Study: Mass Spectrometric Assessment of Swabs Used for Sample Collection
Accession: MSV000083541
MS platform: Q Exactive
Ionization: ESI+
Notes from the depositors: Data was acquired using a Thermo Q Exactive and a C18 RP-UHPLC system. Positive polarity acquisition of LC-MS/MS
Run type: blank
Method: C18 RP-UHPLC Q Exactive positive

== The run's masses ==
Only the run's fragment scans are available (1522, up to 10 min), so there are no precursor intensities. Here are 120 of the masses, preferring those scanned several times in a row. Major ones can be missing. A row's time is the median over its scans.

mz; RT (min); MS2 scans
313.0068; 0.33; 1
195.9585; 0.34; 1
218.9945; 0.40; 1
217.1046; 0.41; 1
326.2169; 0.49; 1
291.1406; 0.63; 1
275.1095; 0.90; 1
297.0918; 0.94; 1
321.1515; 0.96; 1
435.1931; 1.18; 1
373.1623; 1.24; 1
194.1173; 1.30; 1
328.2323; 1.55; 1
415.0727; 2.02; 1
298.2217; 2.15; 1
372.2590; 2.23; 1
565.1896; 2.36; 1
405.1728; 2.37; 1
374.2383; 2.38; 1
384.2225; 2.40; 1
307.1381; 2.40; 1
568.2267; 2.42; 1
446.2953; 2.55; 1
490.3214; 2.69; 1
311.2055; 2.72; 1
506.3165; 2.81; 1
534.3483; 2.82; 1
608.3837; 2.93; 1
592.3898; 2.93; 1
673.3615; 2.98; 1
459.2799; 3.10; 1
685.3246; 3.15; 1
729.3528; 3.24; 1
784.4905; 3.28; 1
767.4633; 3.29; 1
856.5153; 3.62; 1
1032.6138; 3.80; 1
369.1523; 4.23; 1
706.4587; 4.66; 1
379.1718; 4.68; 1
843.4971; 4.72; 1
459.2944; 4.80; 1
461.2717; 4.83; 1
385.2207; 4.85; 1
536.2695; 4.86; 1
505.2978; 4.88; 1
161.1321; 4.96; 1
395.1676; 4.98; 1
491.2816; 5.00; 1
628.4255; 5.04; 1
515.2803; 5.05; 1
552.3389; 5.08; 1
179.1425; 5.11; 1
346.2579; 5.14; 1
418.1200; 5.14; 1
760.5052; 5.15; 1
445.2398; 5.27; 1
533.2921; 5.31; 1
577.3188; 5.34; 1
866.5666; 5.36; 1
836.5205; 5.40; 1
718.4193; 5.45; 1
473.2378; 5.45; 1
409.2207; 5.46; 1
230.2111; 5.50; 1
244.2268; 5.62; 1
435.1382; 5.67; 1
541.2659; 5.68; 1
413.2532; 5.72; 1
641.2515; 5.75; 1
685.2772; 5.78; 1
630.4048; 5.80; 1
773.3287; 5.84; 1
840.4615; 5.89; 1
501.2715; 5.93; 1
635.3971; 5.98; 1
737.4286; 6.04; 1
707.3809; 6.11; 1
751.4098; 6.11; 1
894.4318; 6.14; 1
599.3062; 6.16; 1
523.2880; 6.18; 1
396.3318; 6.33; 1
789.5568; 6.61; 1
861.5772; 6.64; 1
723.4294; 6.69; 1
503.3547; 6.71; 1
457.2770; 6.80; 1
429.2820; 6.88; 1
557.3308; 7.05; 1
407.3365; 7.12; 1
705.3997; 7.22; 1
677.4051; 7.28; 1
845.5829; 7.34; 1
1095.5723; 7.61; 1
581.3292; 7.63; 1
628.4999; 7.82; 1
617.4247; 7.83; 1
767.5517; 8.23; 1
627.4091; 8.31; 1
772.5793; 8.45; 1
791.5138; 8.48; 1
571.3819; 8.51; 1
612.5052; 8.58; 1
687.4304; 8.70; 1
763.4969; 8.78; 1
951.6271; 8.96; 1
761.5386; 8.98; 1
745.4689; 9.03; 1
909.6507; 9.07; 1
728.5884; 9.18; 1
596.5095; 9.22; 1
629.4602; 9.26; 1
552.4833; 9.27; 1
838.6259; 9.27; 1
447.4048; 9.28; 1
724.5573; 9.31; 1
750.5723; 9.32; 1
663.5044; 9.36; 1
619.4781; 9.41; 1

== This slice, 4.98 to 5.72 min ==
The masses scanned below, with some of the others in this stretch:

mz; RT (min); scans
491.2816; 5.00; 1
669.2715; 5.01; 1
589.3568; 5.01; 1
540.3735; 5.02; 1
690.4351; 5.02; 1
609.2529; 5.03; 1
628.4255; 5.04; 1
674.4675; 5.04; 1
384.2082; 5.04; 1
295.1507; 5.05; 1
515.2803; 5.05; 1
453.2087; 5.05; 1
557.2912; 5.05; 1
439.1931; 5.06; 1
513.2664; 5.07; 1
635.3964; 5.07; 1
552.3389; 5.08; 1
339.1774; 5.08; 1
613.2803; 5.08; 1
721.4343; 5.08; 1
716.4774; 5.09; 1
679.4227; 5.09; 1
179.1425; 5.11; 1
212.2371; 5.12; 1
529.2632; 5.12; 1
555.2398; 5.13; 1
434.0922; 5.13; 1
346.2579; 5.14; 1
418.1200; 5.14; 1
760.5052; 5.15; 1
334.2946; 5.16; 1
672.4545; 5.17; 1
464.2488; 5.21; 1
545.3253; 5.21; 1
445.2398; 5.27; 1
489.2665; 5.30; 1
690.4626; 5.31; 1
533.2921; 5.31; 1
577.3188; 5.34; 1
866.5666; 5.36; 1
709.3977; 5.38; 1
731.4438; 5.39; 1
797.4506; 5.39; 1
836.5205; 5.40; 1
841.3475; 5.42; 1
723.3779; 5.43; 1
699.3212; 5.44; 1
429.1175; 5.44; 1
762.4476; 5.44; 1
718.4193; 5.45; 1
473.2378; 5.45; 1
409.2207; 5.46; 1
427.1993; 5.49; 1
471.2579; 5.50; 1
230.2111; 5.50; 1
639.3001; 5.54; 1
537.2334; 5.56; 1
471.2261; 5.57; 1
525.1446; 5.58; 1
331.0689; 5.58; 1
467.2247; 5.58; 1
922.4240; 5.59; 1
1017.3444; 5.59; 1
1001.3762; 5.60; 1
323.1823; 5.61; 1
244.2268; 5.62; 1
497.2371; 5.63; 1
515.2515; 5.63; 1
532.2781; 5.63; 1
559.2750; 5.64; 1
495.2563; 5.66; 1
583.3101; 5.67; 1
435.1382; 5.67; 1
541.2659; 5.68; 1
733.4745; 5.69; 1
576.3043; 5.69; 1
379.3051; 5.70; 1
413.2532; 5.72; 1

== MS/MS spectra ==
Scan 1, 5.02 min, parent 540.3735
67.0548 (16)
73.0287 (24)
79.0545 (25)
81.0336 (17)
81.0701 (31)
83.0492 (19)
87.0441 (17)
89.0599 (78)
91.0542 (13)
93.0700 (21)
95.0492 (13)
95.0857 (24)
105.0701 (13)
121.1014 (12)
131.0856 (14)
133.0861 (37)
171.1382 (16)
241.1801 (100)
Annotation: C26H54NO10+; most likely C26H50O10 as [M+NH4]+. No structure assigned. This scan alone may not settle the call. Confidence 0.90.
Peak formulas, by exact mass:
- 241.1801: C14H25O3+
- 171.1382: C10H19O2+
- 121.1014: C9H13+
- 105.0701: C8H9+
- 95.0857: C7H11+
- 95.0492: C6H7O+
- 93.0700: C7H9+
- 91.0542: C7H7+
- 89.0599: C4H9O2+
- 87.0441: C4H7O2+
- 83.0492: C5H7O+
- 81.0701: C6H9+
- 81.0336: C5H5O+
- 79.0545: C6H7+
- 73.0287: C3H5O2+
- 67.0548: C5H7+

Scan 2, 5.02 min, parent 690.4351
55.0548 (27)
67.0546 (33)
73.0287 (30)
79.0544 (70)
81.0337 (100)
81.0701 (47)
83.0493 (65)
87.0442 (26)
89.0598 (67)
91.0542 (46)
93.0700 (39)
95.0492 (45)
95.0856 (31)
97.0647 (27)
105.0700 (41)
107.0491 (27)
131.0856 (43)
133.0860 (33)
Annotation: By mass alone: 107.0491 C7H7O+, 105.0700 C8H9+, 97.0647 C6H9O+, 95.0856 C7H11+, 95.0492 C6H7O+, 93.0700 C7H9+, 91.0542 C7H7+, 89.0598 C4H9O2+, 87.0442 C4H7O2+, 83.0493 C5H7O+, 81.0701 C6H9+, 81.0337 C5H5O+, 79.0544 C6H7+, 73.0287 C3H5O2+, 67.0546 C5H7+, 55.0548 C4H7+. Tentative formulas, best first: C35H65NO10P+ 0.19.

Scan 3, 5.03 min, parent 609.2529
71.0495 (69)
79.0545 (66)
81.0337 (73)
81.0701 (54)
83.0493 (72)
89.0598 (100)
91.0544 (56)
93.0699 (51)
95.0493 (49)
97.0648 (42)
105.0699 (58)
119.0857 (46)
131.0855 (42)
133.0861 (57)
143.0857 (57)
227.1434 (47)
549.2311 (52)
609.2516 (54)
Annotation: Best ion formula, uncertain: C28H42NaO13+. Confidence 0.61.
Peak formulas, by exact mass:
- 609.2516: C28H42NaO13+ precursor
- 549.2311: C26H38NaO11+ loss of C2H4O2
- 227.1434: C16H19O+
- 143.0857: C11H11+
- 119.0857: C9H11+
- 105.0699: C8H9+
- 97.0648: C6H9O+
- 95.0493: C6H7O+
- 93.0699: C7H9+
- 91.0544: C7H7+
- 89.0598: C4H9O2+
- 83.0493: C5H7O+
- 81.0701: C6H9+
- 81.0337: C5H5O+
- 79.0545: C6H7+
- 71.0495: C4H7O+

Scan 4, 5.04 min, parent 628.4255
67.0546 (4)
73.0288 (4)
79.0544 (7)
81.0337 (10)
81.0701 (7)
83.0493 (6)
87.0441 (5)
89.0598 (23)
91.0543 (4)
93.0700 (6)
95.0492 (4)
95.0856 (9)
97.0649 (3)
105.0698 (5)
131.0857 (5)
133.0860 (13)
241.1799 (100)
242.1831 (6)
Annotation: C30H62NO12+; most likely C30H58O12 as [M+NH4]+. No structure assigned. Confidence 0.81.
Peak formulas, by exact mass:
- 241.1799: C14H25O3+
- 105.0698: C8H9+
- 95.0856: C7H11+
- 93.0700: C7H9+
- 91.0543: C7H7+
- 89.0598: C4H9O2+
- 87.0441: C4H7O2+
- 83.0493: C5H7O+
- 81.0701: C6H9+
- 81.0337: C5H5O+
- 79.0544: C6H7+
- 67.0546: C5H7+

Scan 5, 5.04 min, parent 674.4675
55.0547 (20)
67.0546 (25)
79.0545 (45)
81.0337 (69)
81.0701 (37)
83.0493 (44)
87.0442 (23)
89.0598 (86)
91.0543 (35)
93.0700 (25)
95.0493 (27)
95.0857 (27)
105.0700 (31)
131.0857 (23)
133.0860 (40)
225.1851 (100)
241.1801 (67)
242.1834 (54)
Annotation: By mass alone: 105.0700 C8H9+, 95.0857 C7H11+, 95.0493 C6H7O+, 93.0700 C7H9+, 91.0543 C7H7+, 89.0598 C4H9O2+, 87.0442 C4H7O2+, 83.0493 C5H7O+, 81.0701 C6H9+, 81.0337 C5H5O+, 79.0545 C6H7+, 67.0546 C5H7+, 55.0547 C4H7+. Tentative formulas, best first: C32H68NO13+ 0.28.

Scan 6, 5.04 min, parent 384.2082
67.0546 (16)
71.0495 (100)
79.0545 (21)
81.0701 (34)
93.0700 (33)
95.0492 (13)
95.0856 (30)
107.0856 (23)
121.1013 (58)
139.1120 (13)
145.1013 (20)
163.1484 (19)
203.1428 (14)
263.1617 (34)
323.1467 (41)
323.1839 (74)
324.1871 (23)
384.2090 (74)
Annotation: By mass alone: 163.1484 C12H19+, 145.1013 C11H13+, 139.1120 C9H15O+, 121.1013 C9H13+, 107.0856 C8H11+, 95.0856 C7H11+, 95.0492 C6H7O+, 93.0700 C7H9+, 81.0701 C6H9+, 79.0545 C6H7+, 71.0495 C4H7O+, 67.0546 C5H7+.

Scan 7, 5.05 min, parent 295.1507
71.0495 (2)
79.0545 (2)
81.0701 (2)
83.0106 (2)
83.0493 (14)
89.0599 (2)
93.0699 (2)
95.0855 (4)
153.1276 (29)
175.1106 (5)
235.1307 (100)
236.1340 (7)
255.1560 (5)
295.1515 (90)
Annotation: Mass differences fit C2H4O2 to 235.1307. By mass alone: 153.1276 C10H17O+, 83.0493 C5H7O+. Tentative formulas, best first: C12H27N2O2S2+ 0.14.

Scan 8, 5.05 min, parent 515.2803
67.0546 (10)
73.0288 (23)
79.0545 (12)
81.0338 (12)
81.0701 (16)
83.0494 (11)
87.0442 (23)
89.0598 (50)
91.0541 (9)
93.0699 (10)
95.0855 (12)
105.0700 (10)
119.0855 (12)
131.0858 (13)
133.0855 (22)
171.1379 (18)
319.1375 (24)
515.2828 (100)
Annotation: By mass alone: 119.0855 C9H11+, 105.0700 C8H9+, 95.0855 C7H11+, 93.0699 C7H9+, 91.0541 C7H7+, 89.0598 C4H9O2+, 87.0442 C4H7O2+, 83.0494 C5H7O+, 81.0701 C6H9+, 81.0338 C5H5O+, 79.0545 C6H7+, 73.0288 C3H5O2+, 67.0546 C5H7+.

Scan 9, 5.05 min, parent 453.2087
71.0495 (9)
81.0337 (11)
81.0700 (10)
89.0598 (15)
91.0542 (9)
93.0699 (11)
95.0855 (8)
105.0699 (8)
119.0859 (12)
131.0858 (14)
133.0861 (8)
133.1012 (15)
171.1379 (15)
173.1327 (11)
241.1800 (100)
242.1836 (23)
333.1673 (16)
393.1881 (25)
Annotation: Mass differences fit C2H4O2 to 393.1881. By mass alone: 173.1327 C13H17+, 119.0859 C9H11+, 105.0699 C8H9+, 95.0855 C7H11+, 93.0699 C7H9+, 91.0542 C7H7+, 89.0598 C4H9O2+, 81.0700 C6H9+, 81.0337 C5H5O+, 71.0495 C4H7O+. Tentative formulas, best first: C21H34NaO9+ 0.19.

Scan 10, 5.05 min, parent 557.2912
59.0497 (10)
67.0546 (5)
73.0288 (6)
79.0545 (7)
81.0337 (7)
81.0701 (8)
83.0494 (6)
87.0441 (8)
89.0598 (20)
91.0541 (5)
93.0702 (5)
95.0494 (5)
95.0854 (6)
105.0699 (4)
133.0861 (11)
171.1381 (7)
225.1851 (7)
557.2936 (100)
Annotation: C26H46NaO11+; most likely C26H46O11 as [M+Na]+. No structure assigned. This ion alone may not settle the call. Confidence 0.85.
Peak formulas, by exact mass:
- 557.2936: C26H46NaO11+ precursor
- 225.1851: C14H25O2+
- 171.1381: C10H19O2+
- 105.0699: C8H9+
- 95.0854: C7H11+
- 95.0494: C6H7O+
- 93.0702: C7H9+
- 91.0541: C7H7+
- 89.0598: C4H9O2+
- 87.0441: C4H7O2+
- 83.0494: C5H7O+
- 81.0701: C6H9+
- 81.0337: C5H5O+
- 79.0545: C6H7+
- 73.0288: C3H5O2+
- 67.0546: C5H7+
- 59.0497: C3H7O+

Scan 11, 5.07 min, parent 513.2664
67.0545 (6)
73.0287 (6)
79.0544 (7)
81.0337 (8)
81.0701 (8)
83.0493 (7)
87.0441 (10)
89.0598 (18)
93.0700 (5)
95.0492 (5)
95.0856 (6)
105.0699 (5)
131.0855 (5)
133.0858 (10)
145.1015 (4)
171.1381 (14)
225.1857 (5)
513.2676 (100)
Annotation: Best ion formula, uncertain: C25H38N4NaO6+. This spectrum alone may not be enough to confirm it. Confidence 0.73.
Peak formulas, by exact mass:
- 513.2676: C25H38N4NaO6+ precursor
- 225.1857: C14H25O2+
- 171.1381: C10H19O2+
- 145.1015: C11H13+
- 105.0699: C8H9+
- 95.0856: C7H11+
- 95.0492: C6H7O+
- 93.0700: C7H9+
- 87.0441: C4H7O2+
- 83.0493: C5H7O+
- 81.0701: C6H9+
- 81.0337: C5H5O+
- 79.0544: C6H7+
- 73.0287: C3H5O2+
- 67.0545: C5H7+

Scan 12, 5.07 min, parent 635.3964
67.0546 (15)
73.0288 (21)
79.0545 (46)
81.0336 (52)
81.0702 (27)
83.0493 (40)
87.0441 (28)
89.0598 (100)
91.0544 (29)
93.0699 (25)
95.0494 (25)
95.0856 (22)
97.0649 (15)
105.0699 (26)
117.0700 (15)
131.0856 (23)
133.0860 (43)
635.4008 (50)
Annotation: By mass alone: 117.0700 C9H9+, 105.0699 C8H9+, 97.0649 C6H9O+, 95.0856 C7H11+, 95.0494 C6H7O+, 93.0699 C7H9+, 91.0544 C7H7+, 89.0598 C4H9O2+, 87.0441 C4H7O2+, 83.0493 C5H7O+, 81.0702 C6H9+, 81.0336 C5H5O+, 79.0545 C6H7+, 73.0288 C3H5O2+, 67.0546 C5H7+. Tentative formulas, best first: C32H59O12+ 0.18.

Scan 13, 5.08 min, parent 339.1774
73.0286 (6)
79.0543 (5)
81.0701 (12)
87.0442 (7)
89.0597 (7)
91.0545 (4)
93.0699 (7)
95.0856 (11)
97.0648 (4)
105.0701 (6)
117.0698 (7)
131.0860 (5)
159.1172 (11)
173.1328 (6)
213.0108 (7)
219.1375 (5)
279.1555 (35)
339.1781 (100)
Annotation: C16H28NaO6+; most likely C16H28O6 as [M+Na]+. No structure assigned. Confidence 0.84.
Peak formulas, by exact mass:
- 339.1781: C16H28NaO6+ precursor
- 219.1375: C14H19O2+
- 173.1328: C13H17+
- 159.1172: C12H15+
- 117.0698: C9H9+
- 105.0701: C8H9+
- 97.0648: C6H9O+
- 95.0856: C7H11+
- 93.0699: C7H9+
- 91.0545: C7H7+
- 89.0597: C4H9O2+
- 87.0442: C4H7O2+
- 81.0701: C6H9+
- 79.0543: C6H7+
- 73.0286: C3H5O2+

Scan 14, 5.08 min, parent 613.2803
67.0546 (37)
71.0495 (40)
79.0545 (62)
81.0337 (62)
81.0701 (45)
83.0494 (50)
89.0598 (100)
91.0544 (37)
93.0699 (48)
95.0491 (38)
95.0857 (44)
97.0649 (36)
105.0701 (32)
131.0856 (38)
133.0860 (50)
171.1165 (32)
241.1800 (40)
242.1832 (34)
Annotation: By mass alone: 171.1165 C13H15+, 105.0701 C8H9+, 97.0649 C6H9O+, 95.0857 C7H11+, 95.0491 C6H7O+, 93.0699 C7H9+, 91.0544 C7H7+, 89.0598 C4H9O2+, 83.0494 C5H7O+, 81.0701 C6H9+, 81.0337 C5H5O+, 79.0545 C6H7+, 71.0495 C4H7O+, 67.0546 C5H7+. Tentative formulas, best first: C25H45N2O15+ 0.49; C37H41O8+ 0.20.

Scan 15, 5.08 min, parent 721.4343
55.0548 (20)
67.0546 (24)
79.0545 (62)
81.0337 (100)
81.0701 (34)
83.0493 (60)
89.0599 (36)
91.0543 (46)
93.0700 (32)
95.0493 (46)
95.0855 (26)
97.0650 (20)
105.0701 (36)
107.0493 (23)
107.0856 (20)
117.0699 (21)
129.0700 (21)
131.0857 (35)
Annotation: By mass alone: 129.0700 C10H9+, 117.0699 C9H9+, 107.0856 C8H11+, 107.0493 C7H7O+, 105.0701 C8H9+, 97.0650 C6H9O+, 95.0855 C7H11+, 95.0493 C6H7O+, 93.0700 C7H9+, 91.0543 C7H7+, 89.0599 C4H9O2+, 83.0493 C5H7O+, 81.0701 C6H9+, 81.0337 C5H5O+, 79.0545 C6H7+, 67.0546 C5H7+, 55.0548 C4H7+. Tentative formulas, best first: C36H65O14+ 0.22.

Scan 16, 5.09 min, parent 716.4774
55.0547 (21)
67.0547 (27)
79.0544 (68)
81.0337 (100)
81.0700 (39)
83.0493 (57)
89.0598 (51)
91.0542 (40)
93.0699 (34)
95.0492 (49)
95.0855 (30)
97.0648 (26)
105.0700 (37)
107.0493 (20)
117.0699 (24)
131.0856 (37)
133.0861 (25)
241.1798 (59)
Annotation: By mass alone: 117.0699 C9H9+, 107.0493 C7H7O+, 105.0700 C8H9+, 97.0648 C6H9O+, 95.0855 C7H11+, 95.0492 C6H7O+, 93.0699 C7H9+, 91.0542 C7H7+, 89.0598 C4H9O2+, 83.0493 C5H7O+, 81.0700 C6H9+, 81.0337 C5H5O+, 79.0544 C6H7+, 67.0547 C5H7+, 55.0547 C4H7+. Tentative formulas, best first: C34H70NO14+ 0.35.

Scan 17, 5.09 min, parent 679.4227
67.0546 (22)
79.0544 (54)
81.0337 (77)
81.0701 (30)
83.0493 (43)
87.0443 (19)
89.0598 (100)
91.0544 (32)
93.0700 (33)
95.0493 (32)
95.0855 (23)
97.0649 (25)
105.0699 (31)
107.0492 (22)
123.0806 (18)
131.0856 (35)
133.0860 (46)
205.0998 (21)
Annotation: By mass alone: 123.0806 C8H11O+, 107.0492 C7H7O+, 105.0699 C8H9+, 97.0649 C6H9O+, 95.0855 C7H11+, 95.0493 C6H7O+, 93.0700 C7H9+, 91.0544 C7H7+, 89.0598 C4H9O2+, 87.0443 C4H7O2+, 83.0493 C5H7O+, 81.0701 C6H9+, 81.0337 C5H5O+, 79.0544 C6H7+, 67.0546 C5H7+. Tentative formulas, best first: C34H63O13+ 0.16.

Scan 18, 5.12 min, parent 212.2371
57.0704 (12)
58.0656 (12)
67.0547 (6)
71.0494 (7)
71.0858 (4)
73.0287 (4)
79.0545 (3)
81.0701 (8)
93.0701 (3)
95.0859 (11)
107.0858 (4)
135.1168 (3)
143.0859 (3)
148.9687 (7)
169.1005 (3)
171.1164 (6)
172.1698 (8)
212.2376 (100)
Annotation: Composition C14H30N+; not identified further.

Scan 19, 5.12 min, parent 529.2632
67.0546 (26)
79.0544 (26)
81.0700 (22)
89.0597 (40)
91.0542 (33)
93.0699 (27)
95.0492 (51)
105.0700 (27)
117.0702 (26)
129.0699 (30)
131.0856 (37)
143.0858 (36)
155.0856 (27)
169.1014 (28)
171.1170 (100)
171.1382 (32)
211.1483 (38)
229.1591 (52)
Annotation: C26H41O11+; most likely C26H40O11 as [M+H]+. No structure assigned. Confidence 0.79.
Peak formulas, by exact mass:
- 229.1591: C16H21O+
- 211.1483: C16H19+
- 171.1382: C10H19O2+
- 171.1170: C13H15+
- 169.1014: C13H13+
- 155.0856: C12H11+
- 143.0858: C11H11+
- 129.0699: C10H9+
- 117.0702: C9H9+
- 105.0700: C8H9+
- 95.0492: C6H7O+
- 93.0699: C7H9+
- 91.0542: C7H7+
- 89.0597: C4H9O2+
- 81.0700: C6H9+
- 79.0544: C6H7+
- 67.0546: C5H7+

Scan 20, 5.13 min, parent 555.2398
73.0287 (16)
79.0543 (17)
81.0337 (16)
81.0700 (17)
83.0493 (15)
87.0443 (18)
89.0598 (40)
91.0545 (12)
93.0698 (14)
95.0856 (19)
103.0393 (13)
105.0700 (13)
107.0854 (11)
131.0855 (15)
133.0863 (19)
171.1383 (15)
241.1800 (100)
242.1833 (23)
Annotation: By mass alone: 171.1383 C10H19O2+, 107.0854 C8H11+, 105.0700 C8H9+, 103.0393 C4H7O3+, 95.0856 C7H11+, 93.0698 C7H9+, 91.0545 C7H7+, 89.0598 C4H9O2+, 87.0443 C4H7O2+, 83.0493 C5H7O+, 81.0700 C6H9+, 81.0337 C5H5O+, 79.0543 C6H7+, 73.0287 C3H5O2+. Tentative formulas, best first: C25H40NaO12+ 0.17.

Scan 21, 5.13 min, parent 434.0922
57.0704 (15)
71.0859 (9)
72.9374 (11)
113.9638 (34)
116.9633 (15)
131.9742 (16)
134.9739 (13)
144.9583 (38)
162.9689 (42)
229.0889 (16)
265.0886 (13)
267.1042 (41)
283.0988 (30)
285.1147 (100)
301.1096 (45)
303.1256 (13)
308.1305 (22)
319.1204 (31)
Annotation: Reads as iron adduct ion (FeC16H28NO7S+). Confidence 0.51.

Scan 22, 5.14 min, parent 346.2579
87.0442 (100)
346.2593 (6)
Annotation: Composition C18H36NO5+; not identified further. This scan alone may not settle the call. Confidence 0.96.
Peak formulas, by exact mass:
- 346.2593: C18H36NO5+ precursor
- 87.0442: C4H7O2+

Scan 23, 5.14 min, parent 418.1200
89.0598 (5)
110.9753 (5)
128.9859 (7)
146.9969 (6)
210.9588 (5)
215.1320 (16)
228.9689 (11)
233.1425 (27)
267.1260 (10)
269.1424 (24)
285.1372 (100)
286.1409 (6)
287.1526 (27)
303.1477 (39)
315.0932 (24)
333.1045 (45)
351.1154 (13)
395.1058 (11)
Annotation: Reads as metal adduct ion. Confidence 0.57.

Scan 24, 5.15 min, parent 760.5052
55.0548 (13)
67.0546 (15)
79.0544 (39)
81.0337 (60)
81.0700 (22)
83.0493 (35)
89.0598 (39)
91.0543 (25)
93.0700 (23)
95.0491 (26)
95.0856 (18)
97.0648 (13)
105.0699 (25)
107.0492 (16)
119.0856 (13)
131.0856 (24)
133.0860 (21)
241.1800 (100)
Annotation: By mass alone: 119.0856 C9H11+, 107.0492 C7H7O+, 105.0699 C8H9+, 97.0648 C6H9O+, 95.0856 C7H11+, 95.0491 C6H7O+, 93.0700 C7H9+, 91.0543 C7H7+, 89.0598 C4H9O2+, 83.0493 C5H7O+, 81.0700 C6H9+, 81.0337 C5H5O+, 79.0544 C6H7+, 67.0546 C5H7+, 55.0548 C4H7+.

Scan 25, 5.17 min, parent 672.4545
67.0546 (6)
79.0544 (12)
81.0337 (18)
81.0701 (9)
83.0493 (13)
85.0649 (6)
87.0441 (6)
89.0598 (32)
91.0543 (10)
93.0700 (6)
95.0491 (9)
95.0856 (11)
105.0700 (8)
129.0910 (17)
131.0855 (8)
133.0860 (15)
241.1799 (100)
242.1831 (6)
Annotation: C32H66NO13+; most likely C32H62O13 as [M+NH4]+. No structure assigned. Confidence 0.82.
Peak formulas, by exact mass:
- 241.1799: C14H25O3+
- 129.0910: C7H13O2+
- 105.0700: C8H9+
- 95.0856: C7H11+
- 95.0491: C6H7O+
- 93.0700: C7H9+
- 91.0543: C7H7+
- 89.0598: C4H9O2+
- 87.0441: C4H7O2+
- 85.0649: C5H9O+
- 83.0493: C5H7O+
- 81.0701: C6H9+
- 81.0337: C5H5O+
- 79.0544: C6H7+
- 67.0546: C5H7+

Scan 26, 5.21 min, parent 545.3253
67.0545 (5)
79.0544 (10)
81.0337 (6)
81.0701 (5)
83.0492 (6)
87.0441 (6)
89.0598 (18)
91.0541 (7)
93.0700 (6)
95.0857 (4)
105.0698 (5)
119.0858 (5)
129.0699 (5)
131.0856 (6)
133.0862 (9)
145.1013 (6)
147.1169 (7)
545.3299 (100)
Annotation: By mass alone: 147.1169 C11H15+, 145.1013 C11H13+, 129.0699 C10H9+, 119.0858 C9H11+, 105.0698 C8H9+, 95.0857 C7H11+, 93.0700 C7H9+, 91.0541 C7H7+, 89.0598 C4H9O2+, 87.0441 C4H7O2+, 83.0492 C5H7O+, 81.0701 C6H9+, 81.0337 C5H5O+, 79.0544 C6H7+, 67.0545 C5H7+.

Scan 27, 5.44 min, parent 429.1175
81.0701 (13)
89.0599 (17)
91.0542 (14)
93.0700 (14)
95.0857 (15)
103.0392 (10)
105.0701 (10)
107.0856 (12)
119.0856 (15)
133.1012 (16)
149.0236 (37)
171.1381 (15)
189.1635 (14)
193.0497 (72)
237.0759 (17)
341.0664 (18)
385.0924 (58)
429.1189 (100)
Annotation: Best ion formula, uncertain: C22H21O9+. Confidence 0.56.
Peak formulas, by exact mass:
- 429.1189: C22H21O9+ precursor
- 385.0924: C20H17O8+ loss of C2H4O
- 341.0664: C18H13O7+ loss of C4H8O2
- 237.0759: C12H13O5+
- 193.0497: C10H9O4+
- 149.0236: C8H5O3+
- 119.0856: C9H11+
- 107.0856: C8H11+
- 105.0701: C8H9+
- 103.0392: C4H7O3+
- 95.0857: C7H11+
- 93.0700: C7H9+
- 91.0542: C7H7+
- 89.0599: C4H9O2+
- 81.0701: C6H9+

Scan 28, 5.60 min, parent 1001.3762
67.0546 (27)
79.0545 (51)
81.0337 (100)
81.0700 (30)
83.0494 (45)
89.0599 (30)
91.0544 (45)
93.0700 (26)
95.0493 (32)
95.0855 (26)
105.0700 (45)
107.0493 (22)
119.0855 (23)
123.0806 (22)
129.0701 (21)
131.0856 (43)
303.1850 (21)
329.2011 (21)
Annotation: By mass alone: 129.0701 C10H9+, 123.0806 C8H11O+, 119.0855 C9H11+, 107.0493 C7H7O+, 105.0700 C8H9+, 95.0855 C7H11+, 95.0493 C6H7O+, 93.0700 C7H9+, 91.0544 C7H7+, 89.0599 C4H9O2+, 83.0494 C5H7O+, 81.0700 C6H9+, 81.0337 C5H5O+, 79.0545 C6H7+, 67.0546 C5H7+.

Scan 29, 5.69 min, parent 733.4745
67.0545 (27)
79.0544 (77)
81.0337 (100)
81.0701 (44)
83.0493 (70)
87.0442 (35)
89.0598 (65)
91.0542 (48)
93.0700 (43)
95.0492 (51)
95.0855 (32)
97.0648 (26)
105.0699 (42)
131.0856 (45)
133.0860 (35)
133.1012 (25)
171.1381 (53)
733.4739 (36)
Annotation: By mass alone: 171.1381 C10H19O2+, 105.0699 C8H9+, 97.0648 C6H9O+, 95.0855 C7H11+, 95.0492 C6H7O+, 93.0700 C7H9+, 91.0542 C7H7+, 89.0598 C4H9O2+, 87.0442 C4H7O2+, 83.0493 C5H7O+, 81.0701 C6H9+, 81.0337 C5H5O+, 79.0544 C6H7+, 67.0545 C5H7+. Tentative formulas, best first: C38H69O13+ 0.18.

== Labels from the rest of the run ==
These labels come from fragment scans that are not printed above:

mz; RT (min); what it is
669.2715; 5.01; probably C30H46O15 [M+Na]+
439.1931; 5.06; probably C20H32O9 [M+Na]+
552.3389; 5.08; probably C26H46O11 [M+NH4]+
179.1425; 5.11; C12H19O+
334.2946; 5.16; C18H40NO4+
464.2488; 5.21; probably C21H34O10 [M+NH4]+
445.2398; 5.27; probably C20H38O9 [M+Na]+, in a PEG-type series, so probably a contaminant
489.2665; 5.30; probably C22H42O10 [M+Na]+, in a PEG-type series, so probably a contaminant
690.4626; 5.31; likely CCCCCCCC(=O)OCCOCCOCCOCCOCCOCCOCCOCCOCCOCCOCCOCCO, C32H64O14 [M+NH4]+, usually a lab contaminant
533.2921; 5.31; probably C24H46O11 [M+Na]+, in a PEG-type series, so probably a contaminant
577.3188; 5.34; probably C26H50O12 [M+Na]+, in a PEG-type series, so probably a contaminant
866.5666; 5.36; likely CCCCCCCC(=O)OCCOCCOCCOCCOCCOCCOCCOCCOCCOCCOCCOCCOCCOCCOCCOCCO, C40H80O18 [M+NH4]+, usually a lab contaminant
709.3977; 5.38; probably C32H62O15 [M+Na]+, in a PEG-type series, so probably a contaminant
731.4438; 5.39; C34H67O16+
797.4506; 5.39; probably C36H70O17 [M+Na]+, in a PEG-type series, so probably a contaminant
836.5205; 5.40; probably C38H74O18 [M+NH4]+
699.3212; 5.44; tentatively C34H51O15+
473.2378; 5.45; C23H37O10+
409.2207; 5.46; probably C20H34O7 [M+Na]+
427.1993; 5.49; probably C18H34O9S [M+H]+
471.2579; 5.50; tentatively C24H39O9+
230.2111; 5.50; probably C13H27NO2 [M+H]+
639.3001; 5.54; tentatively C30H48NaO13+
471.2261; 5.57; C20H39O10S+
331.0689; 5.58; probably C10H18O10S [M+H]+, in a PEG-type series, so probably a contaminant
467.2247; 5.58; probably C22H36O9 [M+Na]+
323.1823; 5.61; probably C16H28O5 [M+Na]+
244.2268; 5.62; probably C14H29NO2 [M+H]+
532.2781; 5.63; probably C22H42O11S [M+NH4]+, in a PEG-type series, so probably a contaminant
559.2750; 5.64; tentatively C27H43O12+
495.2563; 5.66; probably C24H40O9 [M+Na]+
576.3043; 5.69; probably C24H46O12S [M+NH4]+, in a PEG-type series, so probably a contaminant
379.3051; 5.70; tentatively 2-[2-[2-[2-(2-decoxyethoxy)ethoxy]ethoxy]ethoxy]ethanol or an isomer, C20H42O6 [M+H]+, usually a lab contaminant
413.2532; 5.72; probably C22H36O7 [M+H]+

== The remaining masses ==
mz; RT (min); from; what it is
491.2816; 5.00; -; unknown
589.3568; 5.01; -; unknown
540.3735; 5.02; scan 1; probably C26H50O10 [M+NH4]+
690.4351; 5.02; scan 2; unknown
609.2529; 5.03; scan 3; tentatively C28H42NaO13+
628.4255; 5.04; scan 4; probably C30H58O12 [M+NH4]+
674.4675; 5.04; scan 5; unknown
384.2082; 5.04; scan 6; unknown
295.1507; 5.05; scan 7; unknown
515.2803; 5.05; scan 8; unknown
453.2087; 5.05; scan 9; unknown
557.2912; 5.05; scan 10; probably C26H46O11 [M+Na]+
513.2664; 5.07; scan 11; tentatively C25H38N4NaO6+
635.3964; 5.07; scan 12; unknown
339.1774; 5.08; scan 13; probably C16H28O6 [M+Na]+
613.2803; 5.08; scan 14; unknown
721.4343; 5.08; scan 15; unknown
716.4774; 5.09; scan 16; unknown
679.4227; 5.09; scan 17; unknown
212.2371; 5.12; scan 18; probably C14H30N+
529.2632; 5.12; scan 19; probably C26H40O11 [M+H]+
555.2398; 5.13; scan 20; unknown
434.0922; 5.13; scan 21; probably an iron adduct ion
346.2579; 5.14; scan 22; probably C18H36NO5+
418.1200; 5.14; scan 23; probably a metal adduct ion
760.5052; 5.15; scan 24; unknown
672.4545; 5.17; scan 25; probably C32H62O13 [M+NH4]+
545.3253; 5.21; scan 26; unknown
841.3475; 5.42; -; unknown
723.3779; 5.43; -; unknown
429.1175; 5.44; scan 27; tentatively C22H21O9+
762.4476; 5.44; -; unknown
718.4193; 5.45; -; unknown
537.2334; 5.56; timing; probably [M+Na]+ of the molecule that gives 532.2781 (C22H42O11S), in a PEG-type series, so probably a contaminant
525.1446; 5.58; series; probably an ethoxylated polymer, in a series with steps of C2H4O
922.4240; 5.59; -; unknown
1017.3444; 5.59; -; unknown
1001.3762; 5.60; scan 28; unknown
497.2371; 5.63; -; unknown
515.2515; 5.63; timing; probably [M+H]+ of the molecule that gives 532.2781 (C22H42O11S), in a PEG-type series, so probably a contaminant
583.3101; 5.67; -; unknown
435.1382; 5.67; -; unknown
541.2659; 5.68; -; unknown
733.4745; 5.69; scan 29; unknown

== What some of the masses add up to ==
- At 5.63 min, 3 masses probably come from one molecule, C22H42O11S, in a PEG-type series, so probably a contaminant: 532.2781 [M+NH4]+, 515.2515 [M+H]+ and 537.2334 [M+Na]+.